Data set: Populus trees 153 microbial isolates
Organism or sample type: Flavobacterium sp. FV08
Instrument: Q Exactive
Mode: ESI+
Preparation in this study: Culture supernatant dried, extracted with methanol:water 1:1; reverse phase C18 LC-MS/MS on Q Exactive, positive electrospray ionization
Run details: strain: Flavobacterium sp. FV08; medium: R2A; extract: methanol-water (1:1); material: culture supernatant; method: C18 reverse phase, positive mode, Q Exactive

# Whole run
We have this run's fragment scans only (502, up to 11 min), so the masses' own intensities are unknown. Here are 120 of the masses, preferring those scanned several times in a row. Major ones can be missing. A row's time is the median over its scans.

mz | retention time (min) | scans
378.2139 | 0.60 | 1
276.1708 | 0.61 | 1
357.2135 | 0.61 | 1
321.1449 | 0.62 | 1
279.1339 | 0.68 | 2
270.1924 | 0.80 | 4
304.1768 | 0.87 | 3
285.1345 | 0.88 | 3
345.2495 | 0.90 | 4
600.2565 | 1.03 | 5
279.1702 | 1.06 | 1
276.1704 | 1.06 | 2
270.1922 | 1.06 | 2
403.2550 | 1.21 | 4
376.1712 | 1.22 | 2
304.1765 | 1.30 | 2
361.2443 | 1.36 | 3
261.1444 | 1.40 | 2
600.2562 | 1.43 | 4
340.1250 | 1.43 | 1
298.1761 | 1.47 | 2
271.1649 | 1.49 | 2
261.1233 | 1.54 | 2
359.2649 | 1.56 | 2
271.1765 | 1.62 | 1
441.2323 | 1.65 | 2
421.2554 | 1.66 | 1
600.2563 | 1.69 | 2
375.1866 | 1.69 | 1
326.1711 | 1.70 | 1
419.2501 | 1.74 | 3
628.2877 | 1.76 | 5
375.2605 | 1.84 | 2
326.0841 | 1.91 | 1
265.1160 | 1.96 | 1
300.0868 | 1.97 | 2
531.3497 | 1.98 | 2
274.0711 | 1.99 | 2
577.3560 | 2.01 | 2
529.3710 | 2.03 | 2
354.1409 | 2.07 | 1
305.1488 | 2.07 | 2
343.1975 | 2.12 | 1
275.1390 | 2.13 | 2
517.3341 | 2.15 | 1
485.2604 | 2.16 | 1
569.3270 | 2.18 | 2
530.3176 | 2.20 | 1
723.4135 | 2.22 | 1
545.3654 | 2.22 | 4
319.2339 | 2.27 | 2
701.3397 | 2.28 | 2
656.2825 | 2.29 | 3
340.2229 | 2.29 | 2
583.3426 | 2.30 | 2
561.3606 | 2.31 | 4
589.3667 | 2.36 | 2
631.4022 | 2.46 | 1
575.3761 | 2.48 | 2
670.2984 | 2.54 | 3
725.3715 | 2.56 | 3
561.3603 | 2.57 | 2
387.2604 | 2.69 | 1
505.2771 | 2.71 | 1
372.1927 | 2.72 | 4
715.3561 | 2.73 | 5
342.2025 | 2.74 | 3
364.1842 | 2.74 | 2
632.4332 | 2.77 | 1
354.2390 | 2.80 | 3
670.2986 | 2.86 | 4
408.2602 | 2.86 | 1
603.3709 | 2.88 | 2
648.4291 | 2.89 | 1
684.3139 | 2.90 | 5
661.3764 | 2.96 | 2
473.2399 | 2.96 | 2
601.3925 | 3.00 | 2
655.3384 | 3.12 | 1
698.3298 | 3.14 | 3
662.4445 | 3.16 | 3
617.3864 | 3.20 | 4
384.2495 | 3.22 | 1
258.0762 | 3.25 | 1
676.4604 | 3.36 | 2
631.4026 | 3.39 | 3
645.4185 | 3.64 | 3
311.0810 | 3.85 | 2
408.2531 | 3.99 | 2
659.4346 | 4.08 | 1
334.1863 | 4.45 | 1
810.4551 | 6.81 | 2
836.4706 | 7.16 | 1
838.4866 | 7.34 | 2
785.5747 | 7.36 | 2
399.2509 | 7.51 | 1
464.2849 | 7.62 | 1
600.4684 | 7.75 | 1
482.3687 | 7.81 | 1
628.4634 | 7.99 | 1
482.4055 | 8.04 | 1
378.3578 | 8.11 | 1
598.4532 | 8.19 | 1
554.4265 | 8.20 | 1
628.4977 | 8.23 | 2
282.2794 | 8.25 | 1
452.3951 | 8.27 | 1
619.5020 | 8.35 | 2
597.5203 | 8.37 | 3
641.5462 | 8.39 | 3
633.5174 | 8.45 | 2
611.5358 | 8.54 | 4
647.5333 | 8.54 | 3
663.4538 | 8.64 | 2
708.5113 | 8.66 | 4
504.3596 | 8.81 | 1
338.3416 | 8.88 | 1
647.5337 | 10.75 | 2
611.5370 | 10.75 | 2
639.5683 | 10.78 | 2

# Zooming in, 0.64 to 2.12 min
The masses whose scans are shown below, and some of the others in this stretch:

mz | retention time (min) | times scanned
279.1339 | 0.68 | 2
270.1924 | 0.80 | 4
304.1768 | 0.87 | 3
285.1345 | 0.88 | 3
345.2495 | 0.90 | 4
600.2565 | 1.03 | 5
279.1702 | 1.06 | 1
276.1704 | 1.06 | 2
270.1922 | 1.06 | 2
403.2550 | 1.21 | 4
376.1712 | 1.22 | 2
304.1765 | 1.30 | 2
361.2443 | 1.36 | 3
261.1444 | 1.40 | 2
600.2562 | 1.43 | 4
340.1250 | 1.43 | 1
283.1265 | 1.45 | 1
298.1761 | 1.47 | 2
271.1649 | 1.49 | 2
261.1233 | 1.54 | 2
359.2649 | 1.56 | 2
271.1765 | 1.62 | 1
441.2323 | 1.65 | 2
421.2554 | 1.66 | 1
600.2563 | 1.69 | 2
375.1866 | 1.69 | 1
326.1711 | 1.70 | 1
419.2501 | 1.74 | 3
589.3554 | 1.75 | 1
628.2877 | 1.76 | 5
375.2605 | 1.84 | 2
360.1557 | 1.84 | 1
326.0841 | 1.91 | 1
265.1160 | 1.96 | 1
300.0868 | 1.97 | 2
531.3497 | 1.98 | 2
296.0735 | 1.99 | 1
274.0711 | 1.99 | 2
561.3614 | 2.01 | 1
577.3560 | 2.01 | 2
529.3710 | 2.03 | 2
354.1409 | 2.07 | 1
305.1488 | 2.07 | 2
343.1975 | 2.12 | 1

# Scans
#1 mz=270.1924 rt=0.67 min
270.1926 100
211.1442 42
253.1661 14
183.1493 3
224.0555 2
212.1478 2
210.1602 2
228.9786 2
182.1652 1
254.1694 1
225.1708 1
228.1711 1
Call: C12H24N5O2+; most likely C12H23N5O2 as [M+H]+. No structure assigned.
Structure candidates for C12H23N5O2 [M+H]+, most likely first:
  cyclo(L-Leu-Arg), CC(C)CC1NC(=O)C(CCCNC(=N)N)NC1=O (43%)
  CCC(C)C1NC(=O)C(CCCNC(=N)N)NC1=O (in silico) (4%)
  something else (53%)
Peaks:
  183.1493 C10H19N2O+ (loss of C2H5N3O)
  210.1602 C11H20N3O+ (loss of CH4N2O)
  211.1442 C11H19N2O2+ (loss of CH5N3)
  253.1661 C12H21N4O2+ (loss of NH3)
  270.1926 C12H24N5O2+ precursor

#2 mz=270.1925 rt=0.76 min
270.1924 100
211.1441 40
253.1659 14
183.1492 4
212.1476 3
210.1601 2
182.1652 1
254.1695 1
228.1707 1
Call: C12H24N5O2+; most likely C12H23N5O2 as [M+H]+. No structure assigned.
Structure candidates for C12H23N5O2 [M+H]+, most likely first:
  cyclo(L-Leu-Arg), CC(C)CC1NC(=O)C(CCCNC(=N)N)NC1=O (43%)
  CCC(C)C1NC(=O)C(CCCNC(=N)N)NC1=O (in silico) (4%)
  something else (53%)
Peaks:
  183.1492 C10H19N2O+ (loss of C2H5N3O)
  210.1601 C11H20N3O+ (loss of CH4N2O)
  211.1441 C11H19N2O2+ (loss of CH5N3)
  253.1659 C12H21N4O2+ (loss of NH3)
  270.1924 C12H24N5O2+ precursor

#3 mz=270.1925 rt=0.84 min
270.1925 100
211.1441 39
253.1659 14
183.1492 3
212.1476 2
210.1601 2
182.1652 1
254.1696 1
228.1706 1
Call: C12H24N5O2+; most likely C12H23N5O2 as [M+H]+. No structure assigned.
Structure candidates for C12H23N5O2 [M+H]+, most likely first:
  cyclo(L-Leu-Arg), CC(C)CC1NC(=O)C(CCCNC(=N)N)NC1=O (43%)
  CCC(C)C1NC(=O)C(CCCNC(=N)N)NC1=O (in silico) (4%)
  something else (53%)
Peaks:
  183.1492 C10H19N2O+ (loss of C2H5N3O)
  210.1601 C11H20N3O+ (loss of CH4N2O)
  211.1441 C11H19N2O2+ (loss of CH5N3)
  253.1659 C12H21N4O2+ (loss of NH3)
  270.1925 C12H24N5O2+ precursor

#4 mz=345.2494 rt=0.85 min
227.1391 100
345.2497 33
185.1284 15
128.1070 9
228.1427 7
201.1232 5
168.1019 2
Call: C16H33N4O4+; most likely C16H32N4O4 as [M+H]+. No structure assigned.
Structure candidates for C16H32N4O4 [M+H]+, most likely first:
  CC(=O)NCCCCCNC(=O)CCC(=O)N(O)CCCCCN (in silico) (19%)
  something else (81%)
Peaks:
  128.1070 C7H14NO+
  185.1284 C9H17N2O2+ (loss of C7H16N2O2)
  201.1232 C9H17N2O3+ (loss of C7H16N2O)
  227.1391 C11H19N2O3+ (loss of C5H14N2O)
  345.2497 C16H33N4O4+ precursor

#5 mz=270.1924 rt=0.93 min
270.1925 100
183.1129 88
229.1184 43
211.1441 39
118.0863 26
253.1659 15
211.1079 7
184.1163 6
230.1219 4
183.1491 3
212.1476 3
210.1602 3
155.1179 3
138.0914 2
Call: C12H24N5O2+; most likely C12H23N5O2 as [M+H]+. No structure assigned. Likely class: Carboxylic acids and derivatives.
Structure candidates for C12H23N5O2 [M+H]+, most likely first:
  cyclo(L-Leu-Arg), CC(C)CC1NC(=O)C(CCCNC(=N)N)NC1=O (50%)
  CCC(C)C1NC(=O)C(CCCNC(=N)N)NC1=O (in silico) (6%)
  something else (44%)
Peaks:
  118.0863 C5H12NO2+ (loss of C7H12N4)
  183.1129 C9H15N2O2+ (loss of C3H9N3)
  211.1441 C11H19N2O2+ (loss of CH5N3)
  253.1659 C12H21N4O2+ (loss of NH3)
  270.1925 C12H24N5O2+ precursor

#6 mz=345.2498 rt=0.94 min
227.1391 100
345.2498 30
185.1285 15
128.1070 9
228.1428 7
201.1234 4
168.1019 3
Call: C16H33N4O4+; most likely C16H32N4O4 as [M+H]+. No structure assigned.
Structure candidates for C16H32N4O4 [M+H]+, most likely first:
  CC(=O)NCCCCCNC(=O)CCC(=O)N(O)CCCCCN (in silico) (19%)
  something else (81%)
Peaks:
  128.1070 C7H14NO+
  185.1285 C9H17N2O2+ (loss of C7H16N2O2)
  201.1234 C9H17N2O3+ (loss of C7H16N2O)
  227.1391 C11H19N2O3+ (loss of C5H14N2O)
  345.2498 C16H33N4O4+ precursor

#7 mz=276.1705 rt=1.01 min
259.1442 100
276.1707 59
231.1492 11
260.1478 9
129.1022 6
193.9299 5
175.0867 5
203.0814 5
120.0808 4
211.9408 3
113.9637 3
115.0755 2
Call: C15H22N3O2+; most likely C15H21N3O2 as [M+H]+. No structure assigned.
Structure candidates for C15H21N3O2 [M+H]+, most likely first:
  3-(4-aminobutyl)-6-benzylpiperazine-2,5-dione, NCCCCC1NC(=O)C(Cc2ccccc2)NC1=O (39%)
  something else (61%)
Peaks:
  120.0808 C8H10N+ (loss of C7H12N2O2)
  129.1022 C6H13N2O+ (loss of C9H9NO)
  175.0867 C10H11N2O+ (loss of C5H11NO)
  203.0814 C11H11N2O2+ (loss of C4H11N)
  231.1492 C14H19N2O+ (loss of CH3NO)
  259.1442 C15H19N2O2+ (loss of NH3)
  276.1707 C15H22N3O2+ precursor

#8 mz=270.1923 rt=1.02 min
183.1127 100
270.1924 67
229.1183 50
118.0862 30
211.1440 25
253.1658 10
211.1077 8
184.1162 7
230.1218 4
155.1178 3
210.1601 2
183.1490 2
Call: C12H24N5O2+; most likely C12H23N5O2 as [M+H]+. No structure assigned. Likely class: Carboxylic acids and derivatives.
Structure candidates for C12H23N5O2 [M+H]+, most likely first:
  cyclo(L-Leu-Arg), CC(C)CC1NC(=O)C(CCCNC(=N)N)NC1=O (50%)
  CCC(C)C1NC(=O)C(CCCNC(=N)N)NC1=O (in silico) (6%)
  something else (44%)
Peaks:
  118.0862 C5H12NO2+ (loss of C7H12N4)
  183.1127 C9H15N2O2+ (loss of C3H9N3)
  211.1440 C11H19N2O2+ (loss of CH5N3)
  253.1658 C12H21N4O2+ (loss of NH3)
  270.1924 C12H24N5O2+ precursor

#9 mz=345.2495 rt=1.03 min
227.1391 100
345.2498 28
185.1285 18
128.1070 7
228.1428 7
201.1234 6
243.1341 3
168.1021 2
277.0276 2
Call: C16H33N4O4+; most likely C16H32N4O4 as [M+H]+. No structure assigned.
Structure candidates for C16H32N4O4 [M+H]+, most likely first:
  CC(=O)NCCCCCNC(=O)CCC(=O)N(O)CCCCCN (in silico) (19%)
  something else (81%)
Peaks:
  128.1070 C7H14NO+
  185.1285 C9H17N2O2+ (loss of C7H16N2O2)
  201.1234 C9H17N2O3+ (loss of C7H16N2O)
  227.1391 C11H19N2O3+ (loss of C5H14N2O)
  345.2498 C16H33N4O4+ precursor

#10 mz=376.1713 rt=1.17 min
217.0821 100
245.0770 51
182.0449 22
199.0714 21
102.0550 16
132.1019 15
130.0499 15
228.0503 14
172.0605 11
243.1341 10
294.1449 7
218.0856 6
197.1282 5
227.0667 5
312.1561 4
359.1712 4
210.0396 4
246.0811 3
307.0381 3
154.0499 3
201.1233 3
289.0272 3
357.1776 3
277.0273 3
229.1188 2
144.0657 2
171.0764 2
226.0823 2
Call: C15H26N3O8+; most likely C15H25N3O8 as [M+H]+. No structure assigned.
Peaks:
  102.0550 C4H8NO2+
  130.0499 C5H8NO3+
  132.1019 C6H14NO2+
  172.0605 C7H10NO4+
  182.0449 C8H8NO4+ (loss of C7H18N2O4)
  197.1282 C10H17N2O2+ (loss of C5H9NO6)
  199.0714 C8H11N2O4+ (loss of C7H15NO4)
  217.0821 C8H13N2O5+ (loss of C7H13NO3)
  227.0667 C9H11N2O5+ (loss of C6H15NO3)
  228.0503 C9H10NO6+ (loss of C6H16N2O2)
  243.1341 C11H19N2O4+ (loss of C4H7NO4)
  245.0770 C9H13N2O6+ (loss of C6H13NO2)
  294.1449 C14H20N3O4+
  312.1561 C14H22N3O5+ (loss of CH2O2 + H2O)

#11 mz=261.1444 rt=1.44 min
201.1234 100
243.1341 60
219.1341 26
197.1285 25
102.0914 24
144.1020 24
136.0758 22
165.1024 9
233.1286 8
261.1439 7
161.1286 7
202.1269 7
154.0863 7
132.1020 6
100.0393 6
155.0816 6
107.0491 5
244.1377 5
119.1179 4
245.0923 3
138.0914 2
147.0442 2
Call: The ion is C11H21N2O5+.
Peaks:
  100.0393 C4H6NO2+ (loss of C7H15NO3)
  102.0914 C5H12NO+ (loss of C6H9NO4)
  107.0491 C7H7O+
  132.1020 C6H14NO2+ (loss of C5H7NO3)
  136.0758 C8H10NO+
  144.1020 C7H14NO2+ (loss of C4H7NO3)
  154.0863 C8H12NO2+ (loss of C3H9NO3)
  155.0816 C7H11N2O2+ (loss of C4H10O3)
  161.1286 C7H17N2O2+ (loss of C4H4O3)
  165.1024 C9H13N2O+
  197.1285 C10H17N2O2+ (loss of CH2O2 + H2O)
  201.1234 C9H17N2O3+ (loss of C2H4O2)
  219.1341 C9H19N2O4+ (loss of C2H2O)
  243.1341 C11H19N2O4+ (loss of H2O)
  261.1439 C11H21N2O5+ precursor

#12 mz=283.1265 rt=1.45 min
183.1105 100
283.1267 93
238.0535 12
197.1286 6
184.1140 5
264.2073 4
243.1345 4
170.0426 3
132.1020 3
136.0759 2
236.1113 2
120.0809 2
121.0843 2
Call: [M+Na]+ of C11H20N2O5; a weak lead is gamma-Glutamylleucine, CC(C)CC(NC(=O)CCC(N)C(=O)O)C(=O)O or something close to it. This ion alone may not settle the call.
Peaks:
  183.1105 C7H16N2NaO2+ (loss of C4H4O3)
  197.1286 C10H17N2O2+ (loss of CH3NaO3)
  283.1267 C11H20N2NaO5+ precursor

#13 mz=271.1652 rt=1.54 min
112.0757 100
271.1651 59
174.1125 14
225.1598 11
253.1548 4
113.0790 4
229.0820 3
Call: C13H23N2O4+; most likely C13H22N2O4 as [M+H]+. No structure assigned.
Peaks:
  112.0757 C6H10NO+ (loss of C7H13NO3)
  174.1125 C8H16NO3+ (loss of C5H7NO)
  225.1598 C12H21N2O2+ (loss of CH2O2)
  253.1548 C13H21N2O3+ (loss of H2O)
  271.1651 C13H23N2O4+ precursor

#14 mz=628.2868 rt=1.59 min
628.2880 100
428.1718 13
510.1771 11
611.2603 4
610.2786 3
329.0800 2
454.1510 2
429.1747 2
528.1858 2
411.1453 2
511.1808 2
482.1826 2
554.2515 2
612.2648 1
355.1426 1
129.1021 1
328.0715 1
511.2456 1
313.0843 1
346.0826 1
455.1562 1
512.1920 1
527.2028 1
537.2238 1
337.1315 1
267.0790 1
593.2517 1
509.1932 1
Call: Best formula C32H41N3O10 as [M+H]+; not identified further.
Peaks:
  129.1021 C6H13N2O+
  328.0715 C19H10N3O3+
  411.1453 C23H23O7+
  428.1718 C23H26NO7+
  454.1510 C24H24NO8+ (loss of C8H18N2O2)
  482.1826 C26H28NO8+ (loss of C6H14N2O2)
  509.1932 C27H29N2O8+ (loss of C5H13NO2)
  510.1771 C27H28NO9+ (loss of C5H14N2O)
  511.2456 C28H35N2O7+ (loss of C4H7NO3)
  512.1920 C27H30NO9+ (loss of C5H12N2O)
  527.2028 C27H31N2O9+ (loss of C5H11NO)
  528.1858 C27H30NO10+ (loss of C5H12N2)
  537.2238 C29H33N2O8+ (loss of C3H9NO2)
  593.2517 C32H37N2O9+ (loss of H2O + NH3)
  610.2786 C32H40N3O9+ (loss of H2O)
  611.2603 C32H39N2O10+ (loss of NH3)
  628.2880 C32H42N3O10+ precursor

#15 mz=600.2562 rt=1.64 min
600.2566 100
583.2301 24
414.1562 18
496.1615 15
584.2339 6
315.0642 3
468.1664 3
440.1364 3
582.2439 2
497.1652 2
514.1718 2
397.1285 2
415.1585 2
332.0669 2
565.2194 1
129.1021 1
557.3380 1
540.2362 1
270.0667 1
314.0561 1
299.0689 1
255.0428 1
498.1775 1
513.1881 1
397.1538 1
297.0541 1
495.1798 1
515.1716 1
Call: Best formula C29H32F3N7O4 as [M+H]+; not identified further.
Peaks:
  129.1021 C6H13N2O+
  332.0669 C18H10N3O4+
  440.1364 C27H17F3N3+
  468.1664 C26H23F3N2O3+•
  514.1718 C25H23F3N5O4+ (loss of C4H10N2)
  565.2194 C29H28F3N6O3+ (loss of H2O + NH3)
  582.2439 C29H31F3N7O3+ (loss of H2O)
  583.2301 C29H30F3N6O4+ (loss of NH3)
  600.2566 C29H33F3N7O4+ precursor

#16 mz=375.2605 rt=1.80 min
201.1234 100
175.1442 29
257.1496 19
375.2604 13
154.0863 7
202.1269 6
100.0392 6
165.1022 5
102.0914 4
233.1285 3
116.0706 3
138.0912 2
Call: C17H35N4O5+; most likely C17H34N4O5 as [M+H]+. No structure assigned.
Structure candidates for C17H34N4O5 [M+H]+, most likely first:
  CCC(=O)N(O)CCCCCNC(=O)CCC(=O)N(O)CCCCCN (in silico) (19%)
  something else (81%)
Peaks:
  100.0392 C4H6NO2+
  154.0863 C8H12NO2+
  165.1022 C9H13N2O+
  175.1442 C8H19N2O2+
  201.1234 C9H17N2O3+ (loss of C8H18N2O2)
  257.1496 C12H21N2O4+ (loss of C5H14N2O)
  375.2604 C17H35N4O5+ precursor

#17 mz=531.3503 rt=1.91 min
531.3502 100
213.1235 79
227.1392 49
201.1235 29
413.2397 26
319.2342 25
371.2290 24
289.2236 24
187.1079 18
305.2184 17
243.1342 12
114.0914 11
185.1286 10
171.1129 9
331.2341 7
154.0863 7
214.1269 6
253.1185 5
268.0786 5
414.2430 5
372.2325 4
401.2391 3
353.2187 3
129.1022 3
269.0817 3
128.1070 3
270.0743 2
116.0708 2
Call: C24H47N6O7+; most likely C24H46N6O7 as [M+H]+. No structure assigned.
Peaks:
  114.0914 C6H12NO+
  154.0863 C8H12NO2+
  171.1129 C8H15N2O2+
  185.1286 C9H17N2O2+
  187.1079 C8H15N2O3+
  201.1235 C9H17N2O3+
  213.1235 C10H17N2O3+
  227.1392 C11H19N2O3+
  243.1342 C11H19N2O4+
  253.1185 C12H17N2O4+
  289.2236 C13H29N4O3+
  305.2184 C13H29N4O4+
  319.2342 C14H31N4O4+
  331.2341 C15H31N4O4+
  371.2290 C17H31N4O5+ (loss of C7H16N2O2)
  413.2397 C19H33N4O6+ (loss of C5H14N2O)
  531.3502 C24H47N6O7+ precursor

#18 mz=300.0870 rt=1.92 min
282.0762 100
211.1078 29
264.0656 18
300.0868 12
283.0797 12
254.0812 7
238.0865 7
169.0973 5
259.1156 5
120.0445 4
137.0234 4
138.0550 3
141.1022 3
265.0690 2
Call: Ion formula probably C16H14NO5+.
Peaks:
  238.0865 C15H12NO2+ (loss of CH2O3)
  254.0812 C15H12NO3+ (loss of CH2O2)
  264.0656 C16H10NO3+ (loss of 2 H2O)
  282.0762 C16H12NO4+ (loss of H2O)
  300.0868 C16H14NO5+ precursor

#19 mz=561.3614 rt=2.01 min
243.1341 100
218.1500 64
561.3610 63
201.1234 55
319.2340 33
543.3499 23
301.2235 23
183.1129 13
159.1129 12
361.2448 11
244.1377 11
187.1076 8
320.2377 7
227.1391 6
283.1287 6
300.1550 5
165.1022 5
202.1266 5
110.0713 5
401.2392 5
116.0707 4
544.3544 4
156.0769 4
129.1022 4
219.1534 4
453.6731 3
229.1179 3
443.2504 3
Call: [M+H]+ of C25H48N6O8: deferoxamine, CC(=O)N(O)CCCCCNC(=O)CCC(=O)N(O)CCCCCNC(=O)CCC(=O)N(O)CCCCCN, or an isomer much like it.
Peaks:
  110.0713 C5H8N3+
  116.0707 C5H10NO2+
  159.1129 C7H15N2O2+
  165.1022 C9H13N2O+
  183.1129 C9H15N2O2+
  187.1076 C8H15N2O3+
  201.1234 C9H17N2O3+
  218.1500 C9H20N3O3+
  227.1391 C11H19N2O3+
  243.1341 C11H19N2O4+
  283.1287 C13H19N2O5+
  300.1550 C13H22N3O5+
  301.2235 C14H29N4O3+
  319.2340 C14H31N4O4+
  361.2448 C16H33N4O5+
  401.2392 C18H33N4O6+ (loss of C7H16N2O2)
  543.3499 C25H47N6O7+ (loss of H2O)
  561.3610 C25H49N6O8+ precursor

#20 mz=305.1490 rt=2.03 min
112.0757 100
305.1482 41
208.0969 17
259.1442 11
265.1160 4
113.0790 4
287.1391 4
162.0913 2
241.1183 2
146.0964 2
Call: C16H21N2O4+; most likely C16H20N2O4 as [M+H]+. No structure assigned.
Structure candidates for C16H20N2O4 [M+H]+, most likely first:
  CC(=O)N1CCCC1C(=O)NC(Cc1ccccc1)C(=O)O (23%)
  CC(=O)NC(Cc1ccccc1)C(=O)N1CCCC1C(=O)O (4%)
  something else (73%)
Peaks:
  112.0757 C6H10NO+ (loss of C10H11NO3)
  208.0969 C11H14NO3+ (loss of C5H7NO)
  259.1442 C15H19N2O2+ (loss of CH2O2)
  305.1482 C16H21N2O4+ precursor

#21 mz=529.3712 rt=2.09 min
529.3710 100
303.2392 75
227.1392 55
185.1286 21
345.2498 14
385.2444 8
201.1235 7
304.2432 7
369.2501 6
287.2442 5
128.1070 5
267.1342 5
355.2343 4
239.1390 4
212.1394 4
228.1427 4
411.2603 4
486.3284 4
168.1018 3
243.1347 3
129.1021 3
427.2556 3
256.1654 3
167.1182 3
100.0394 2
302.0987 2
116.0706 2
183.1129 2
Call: C25H49N6O6+; most likely C25H48N6O6 as [M+H]+. No structure assigned.
Structure candidates for C25H48N6O6 [M+H]+, most likely first:
  CC(=O)NCCCCCNC(=O)CCC(=O)NCCCCCNC(=O)CCC(=O)N(O)CCCCCN (in silico) (5%)
  CC(=O)NCCCCCNC(=O)CCC(=O)N(O)CCCCCNC(=O)CCC(=O)NCCCCCN (in silico) (4%)
  CC(=O)NCCCCCNC(=O)CCC(=O)NCCCCCNC(=O)CCC(=O)NCCCCCNO (3%)
  something else (88%)
Peaks:
  128.1070 C7H14NO+
  129.1021 C6H13N2O+
  168.1018 C9H14NO2+
  185.1286 C9H17N2O2+
  201.1235 C9H17N2O3+
  212.1394 C10H18N3O2+
  227.1392 C11H19N2O3+
  239.1390 C12H19N2O3+
  256.1654 C12H22N3O3+
  267.1342 C13H19N2O4+
  287.2442 C14H31N4O2+
  303.2392 C14H31N4O3+
  345.2498 C16H33N4O4+ (loss of C9H16N2O2)
  355.2343 C17H31N4O4+ (loss of C8H18N2O2)
  369.2501 C18H33N4O4+ (loss of C7H16N2O2)
  385.2444 C18H33N4O5+ (loss of C7H16N2O)
  411.2603 C20H35N4O5+ (loss of C5H14N2O)
  427.2556 C20H35N4O6+ (loss of C5H14N2)
  486.3284 C23H44N5O6+ (loss of C2H5N)
  529.3710 C25H49N6O6+ precursor

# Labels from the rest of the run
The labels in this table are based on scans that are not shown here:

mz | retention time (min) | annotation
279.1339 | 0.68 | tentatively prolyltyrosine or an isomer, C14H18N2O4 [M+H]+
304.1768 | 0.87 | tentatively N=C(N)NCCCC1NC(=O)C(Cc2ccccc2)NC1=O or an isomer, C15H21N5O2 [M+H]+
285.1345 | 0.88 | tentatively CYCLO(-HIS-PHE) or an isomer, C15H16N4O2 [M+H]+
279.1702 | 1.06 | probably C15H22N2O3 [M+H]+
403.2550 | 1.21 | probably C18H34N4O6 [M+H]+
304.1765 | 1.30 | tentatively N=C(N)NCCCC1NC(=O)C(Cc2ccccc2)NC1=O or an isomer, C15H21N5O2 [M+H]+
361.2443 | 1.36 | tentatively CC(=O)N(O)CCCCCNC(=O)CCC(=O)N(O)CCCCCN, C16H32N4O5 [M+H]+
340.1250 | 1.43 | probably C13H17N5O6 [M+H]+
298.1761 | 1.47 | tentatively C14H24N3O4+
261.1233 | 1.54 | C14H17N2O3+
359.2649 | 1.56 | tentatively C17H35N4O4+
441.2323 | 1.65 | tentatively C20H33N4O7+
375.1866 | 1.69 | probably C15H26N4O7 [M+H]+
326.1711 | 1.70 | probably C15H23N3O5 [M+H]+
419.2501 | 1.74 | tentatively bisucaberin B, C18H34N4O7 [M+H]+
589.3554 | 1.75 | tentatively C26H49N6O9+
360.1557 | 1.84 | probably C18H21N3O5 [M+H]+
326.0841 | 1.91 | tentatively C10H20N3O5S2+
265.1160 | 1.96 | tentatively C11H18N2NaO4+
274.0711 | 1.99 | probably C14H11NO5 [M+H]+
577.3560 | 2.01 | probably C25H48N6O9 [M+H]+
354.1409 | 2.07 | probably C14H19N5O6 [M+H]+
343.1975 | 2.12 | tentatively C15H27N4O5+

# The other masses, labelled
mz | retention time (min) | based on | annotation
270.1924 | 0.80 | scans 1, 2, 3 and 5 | probably C12H23N5O2 [M+H]+
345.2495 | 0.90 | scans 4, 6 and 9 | probably C16H32N4O4 [M+H]+
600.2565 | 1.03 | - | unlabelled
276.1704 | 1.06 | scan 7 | probably C15H21N3O2 [M+H]+
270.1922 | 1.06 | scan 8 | probably C12H23N5O2 [M+H]+
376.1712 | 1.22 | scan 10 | probably C15H25N3O8 [M+H]+
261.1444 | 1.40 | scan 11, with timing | probably [M+H]+ of the molecule that gives 283.1265 (tentatively gamma-Glutamylleucine or an isomer)
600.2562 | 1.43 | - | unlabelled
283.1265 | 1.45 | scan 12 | tentatively gamma-Glutamylleucine or an isomer, C11H20N2O5 [M+Na]+
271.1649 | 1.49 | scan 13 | probably C13H22N2O4 [M+H]+
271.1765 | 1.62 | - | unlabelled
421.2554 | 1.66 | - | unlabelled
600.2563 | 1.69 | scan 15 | probably C29H32F3N7O4 [M+H]+
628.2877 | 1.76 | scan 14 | probably C32H41N3O10 [M+H]+
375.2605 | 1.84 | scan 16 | probably C17H34N4O5 [M+H]+
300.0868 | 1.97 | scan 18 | tentatively C16H14NO5+
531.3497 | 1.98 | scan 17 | probably C24H46N6O7 [M+H]+
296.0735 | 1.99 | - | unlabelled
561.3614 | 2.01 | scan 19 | deferoxamine or an isomer, C25H48N6O8 [M+H]+
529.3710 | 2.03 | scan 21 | probably C25H48N6O6 [M+H]+
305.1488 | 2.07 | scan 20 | probably C16H20N2O4 [M+H]+

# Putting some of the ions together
- At 1.45 min, 2 masses probably come from one molecule, tentatively gamma-Glutamylleucine or an isomer (C11H20N2O5): 283.1265 [M+Na]+ and 261.1444 [M+H]+.